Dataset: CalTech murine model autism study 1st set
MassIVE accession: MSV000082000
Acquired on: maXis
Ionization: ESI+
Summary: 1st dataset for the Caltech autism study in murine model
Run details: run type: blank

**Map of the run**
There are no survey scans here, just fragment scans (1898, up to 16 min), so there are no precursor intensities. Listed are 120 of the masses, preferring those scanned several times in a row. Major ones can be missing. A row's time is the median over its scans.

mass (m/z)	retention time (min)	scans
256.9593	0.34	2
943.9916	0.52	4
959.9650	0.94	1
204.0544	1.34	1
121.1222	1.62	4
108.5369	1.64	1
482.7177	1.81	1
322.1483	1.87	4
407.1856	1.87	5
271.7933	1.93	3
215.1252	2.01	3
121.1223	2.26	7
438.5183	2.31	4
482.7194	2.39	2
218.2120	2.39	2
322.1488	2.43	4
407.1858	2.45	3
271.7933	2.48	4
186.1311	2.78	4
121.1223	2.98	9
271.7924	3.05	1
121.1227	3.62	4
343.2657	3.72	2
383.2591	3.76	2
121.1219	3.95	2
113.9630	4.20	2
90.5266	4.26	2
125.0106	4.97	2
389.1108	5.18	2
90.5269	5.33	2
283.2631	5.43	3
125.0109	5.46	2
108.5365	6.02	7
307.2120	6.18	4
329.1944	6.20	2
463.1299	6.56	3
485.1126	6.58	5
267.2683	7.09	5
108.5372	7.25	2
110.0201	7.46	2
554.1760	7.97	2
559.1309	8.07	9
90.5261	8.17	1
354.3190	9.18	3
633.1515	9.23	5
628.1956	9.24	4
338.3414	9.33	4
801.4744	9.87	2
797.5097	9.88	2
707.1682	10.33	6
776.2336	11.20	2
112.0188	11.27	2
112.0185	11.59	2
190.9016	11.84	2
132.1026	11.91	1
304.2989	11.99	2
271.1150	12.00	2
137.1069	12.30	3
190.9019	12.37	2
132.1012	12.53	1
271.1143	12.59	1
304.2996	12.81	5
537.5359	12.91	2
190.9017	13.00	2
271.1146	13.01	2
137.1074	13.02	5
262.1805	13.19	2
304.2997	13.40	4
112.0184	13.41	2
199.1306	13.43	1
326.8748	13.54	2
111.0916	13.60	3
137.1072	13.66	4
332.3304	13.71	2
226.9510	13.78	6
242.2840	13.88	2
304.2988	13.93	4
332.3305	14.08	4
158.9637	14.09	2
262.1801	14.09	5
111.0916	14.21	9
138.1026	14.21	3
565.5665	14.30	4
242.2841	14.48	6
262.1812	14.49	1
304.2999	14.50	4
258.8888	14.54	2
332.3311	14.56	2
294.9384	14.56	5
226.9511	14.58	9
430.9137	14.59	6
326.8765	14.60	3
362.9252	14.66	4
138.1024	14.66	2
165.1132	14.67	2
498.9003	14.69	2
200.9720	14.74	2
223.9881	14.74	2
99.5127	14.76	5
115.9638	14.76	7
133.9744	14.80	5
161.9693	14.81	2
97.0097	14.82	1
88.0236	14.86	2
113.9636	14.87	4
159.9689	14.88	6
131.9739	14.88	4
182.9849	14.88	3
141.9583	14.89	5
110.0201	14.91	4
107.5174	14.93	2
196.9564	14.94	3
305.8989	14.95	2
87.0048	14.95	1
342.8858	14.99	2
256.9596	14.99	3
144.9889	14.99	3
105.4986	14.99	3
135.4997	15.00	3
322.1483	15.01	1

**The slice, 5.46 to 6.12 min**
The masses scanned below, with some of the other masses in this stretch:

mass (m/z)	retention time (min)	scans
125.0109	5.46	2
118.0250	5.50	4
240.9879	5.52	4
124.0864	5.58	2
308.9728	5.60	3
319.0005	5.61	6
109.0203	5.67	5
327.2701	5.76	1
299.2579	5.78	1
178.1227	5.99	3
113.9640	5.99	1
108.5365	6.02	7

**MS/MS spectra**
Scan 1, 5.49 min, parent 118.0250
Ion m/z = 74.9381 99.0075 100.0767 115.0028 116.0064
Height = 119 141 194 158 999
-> No annotation.

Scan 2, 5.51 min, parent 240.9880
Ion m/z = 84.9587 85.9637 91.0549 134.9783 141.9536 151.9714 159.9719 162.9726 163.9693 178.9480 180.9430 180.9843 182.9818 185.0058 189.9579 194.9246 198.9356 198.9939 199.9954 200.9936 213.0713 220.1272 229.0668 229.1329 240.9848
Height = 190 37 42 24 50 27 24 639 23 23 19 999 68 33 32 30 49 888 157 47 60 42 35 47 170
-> Reads as inorganic or metal-containing ion.

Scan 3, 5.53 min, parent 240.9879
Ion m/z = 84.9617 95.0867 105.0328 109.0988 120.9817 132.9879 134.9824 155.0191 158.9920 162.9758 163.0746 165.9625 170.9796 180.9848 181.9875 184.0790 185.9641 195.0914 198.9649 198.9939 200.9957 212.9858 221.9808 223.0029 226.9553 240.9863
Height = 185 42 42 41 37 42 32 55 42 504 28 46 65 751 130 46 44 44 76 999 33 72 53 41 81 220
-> Reads as inorganic or metal-containing ion.

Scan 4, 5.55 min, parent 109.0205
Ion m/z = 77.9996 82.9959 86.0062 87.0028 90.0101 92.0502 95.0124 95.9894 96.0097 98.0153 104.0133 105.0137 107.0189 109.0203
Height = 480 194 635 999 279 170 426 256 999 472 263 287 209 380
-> Unassigned.

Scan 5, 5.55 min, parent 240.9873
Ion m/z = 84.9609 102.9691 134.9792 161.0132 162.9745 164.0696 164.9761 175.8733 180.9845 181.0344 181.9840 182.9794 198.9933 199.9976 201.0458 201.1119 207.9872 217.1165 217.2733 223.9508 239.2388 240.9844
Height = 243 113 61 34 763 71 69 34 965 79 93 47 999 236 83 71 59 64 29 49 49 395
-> Reads as inorganic or metal-containing ion.

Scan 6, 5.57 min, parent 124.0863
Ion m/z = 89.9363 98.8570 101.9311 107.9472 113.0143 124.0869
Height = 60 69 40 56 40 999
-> Best ion formula, uncertain: C6H10N3+. A better scan would help confirm this.

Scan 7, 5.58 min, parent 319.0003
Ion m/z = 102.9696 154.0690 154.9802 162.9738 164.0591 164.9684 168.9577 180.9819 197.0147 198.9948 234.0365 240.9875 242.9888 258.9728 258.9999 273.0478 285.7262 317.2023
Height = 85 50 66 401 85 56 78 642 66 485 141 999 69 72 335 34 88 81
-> Likely iron adduct ion: FeC6H17NO8S+.

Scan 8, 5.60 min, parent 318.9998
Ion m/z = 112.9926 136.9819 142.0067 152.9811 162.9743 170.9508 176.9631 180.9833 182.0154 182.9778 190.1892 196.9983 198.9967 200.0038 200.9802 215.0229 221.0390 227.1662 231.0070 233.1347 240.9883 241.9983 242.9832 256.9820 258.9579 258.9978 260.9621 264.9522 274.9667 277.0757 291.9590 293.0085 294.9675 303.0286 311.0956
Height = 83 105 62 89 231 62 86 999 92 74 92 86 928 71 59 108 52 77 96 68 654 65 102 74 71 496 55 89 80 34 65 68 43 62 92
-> Likely iron adduct ion: FeC6H17NO8S+.

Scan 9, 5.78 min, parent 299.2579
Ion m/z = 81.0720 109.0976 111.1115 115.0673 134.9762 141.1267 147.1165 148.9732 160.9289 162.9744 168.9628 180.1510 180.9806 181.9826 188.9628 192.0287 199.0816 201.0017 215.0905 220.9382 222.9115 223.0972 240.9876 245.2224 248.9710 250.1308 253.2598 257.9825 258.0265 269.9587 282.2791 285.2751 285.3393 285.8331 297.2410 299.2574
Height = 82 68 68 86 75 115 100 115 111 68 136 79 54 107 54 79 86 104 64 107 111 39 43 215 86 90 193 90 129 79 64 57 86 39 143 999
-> Best ion formula, uncertain: C18H35O3+.

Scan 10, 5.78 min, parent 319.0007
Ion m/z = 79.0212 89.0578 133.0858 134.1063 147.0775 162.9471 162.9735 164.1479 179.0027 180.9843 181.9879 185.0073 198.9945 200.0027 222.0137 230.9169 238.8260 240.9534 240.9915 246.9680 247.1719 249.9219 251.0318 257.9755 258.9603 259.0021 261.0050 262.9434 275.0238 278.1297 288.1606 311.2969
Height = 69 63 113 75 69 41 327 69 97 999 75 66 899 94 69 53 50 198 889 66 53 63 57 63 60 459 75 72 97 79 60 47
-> Likely iron adduct ion: FeC6H17NO8S+.

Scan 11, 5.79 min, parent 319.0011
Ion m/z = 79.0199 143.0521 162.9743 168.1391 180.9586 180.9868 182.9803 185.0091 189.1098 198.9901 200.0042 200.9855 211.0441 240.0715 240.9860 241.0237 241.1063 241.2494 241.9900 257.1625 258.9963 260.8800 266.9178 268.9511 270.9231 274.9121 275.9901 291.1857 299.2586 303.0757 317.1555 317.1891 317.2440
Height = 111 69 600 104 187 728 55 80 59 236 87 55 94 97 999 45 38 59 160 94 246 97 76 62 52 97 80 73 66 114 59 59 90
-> Likely iron adduct ion: FeC6H17NO8S+.

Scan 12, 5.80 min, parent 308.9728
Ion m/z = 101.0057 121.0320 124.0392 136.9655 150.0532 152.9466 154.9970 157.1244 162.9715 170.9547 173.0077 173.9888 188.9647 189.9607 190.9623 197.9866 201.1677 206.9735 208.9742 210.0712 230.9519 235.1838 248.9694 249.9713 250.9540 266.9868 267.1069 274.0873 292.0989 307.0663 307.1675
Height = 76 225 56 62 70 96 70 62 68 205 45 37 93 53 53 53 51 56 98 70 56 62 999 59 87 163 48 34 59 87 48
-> No annotation.

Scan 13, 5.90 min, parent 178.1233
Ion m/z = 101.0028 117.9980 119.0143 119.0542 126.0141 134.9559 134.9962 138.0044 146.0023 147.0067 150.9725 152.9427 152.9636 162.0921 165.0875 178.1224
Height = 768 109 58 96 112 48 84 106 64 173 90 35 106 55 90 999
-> Best ion formula, uncertain: C11H16NO+. A better scan would help confirm this. Much of the strong signal is not assigned to this ion.

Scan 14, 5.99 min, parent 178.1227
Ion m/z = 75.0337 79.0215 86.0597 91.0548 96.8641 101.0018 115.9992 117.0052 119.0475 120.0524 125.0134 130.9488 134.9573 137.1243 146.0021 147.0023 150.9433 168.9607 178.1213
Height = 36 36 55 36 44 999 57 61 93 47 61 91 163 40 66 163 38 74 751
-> Best ion formula, uncertain: C11H16NO+. A better scan would help confirm this. Much of the strong signal is not assigned to this ion.

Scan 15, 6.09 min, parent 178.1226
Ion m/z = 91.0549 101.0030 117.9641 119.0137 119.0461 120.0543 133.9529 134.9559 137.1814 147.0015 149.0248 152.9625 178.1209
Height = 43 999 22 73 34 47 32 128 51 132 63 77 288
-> Best ion formula, uncertain: C11H16NO+. A better scan would help confirm this. Much of the strong signal is not assigned to this ion.

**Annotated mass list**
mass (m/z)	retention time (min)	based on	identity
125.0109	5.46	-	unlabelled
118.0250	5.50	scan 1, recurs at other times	unlabelled (perhaps background, or a peak's tail)
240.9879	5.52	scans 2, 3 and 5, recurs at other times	probably an inorganic or metal-containing ion (perhaps background, or a peak's tail)
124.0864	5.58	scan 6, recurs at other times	tentatively C6H10N3+ (perhaps background, or a peak's tail)
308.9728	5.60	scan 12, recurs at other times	unlabelled (perhaps background, or a peak's tail)
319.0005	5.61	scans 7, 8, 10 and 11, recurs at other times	probably an iron adduct ion (perhaps background, or a peak's tail)
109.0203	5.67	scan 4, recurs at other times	unlabelled (perhaps background, or a peak's tail)
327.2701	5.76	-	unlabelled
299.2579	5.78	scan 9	tentatively C18H35O3+
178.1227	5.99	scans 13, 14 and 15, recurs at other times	tentatively C11H16NO+ (the spectrum may be mixed) (perhaps background, or a peak's tail)
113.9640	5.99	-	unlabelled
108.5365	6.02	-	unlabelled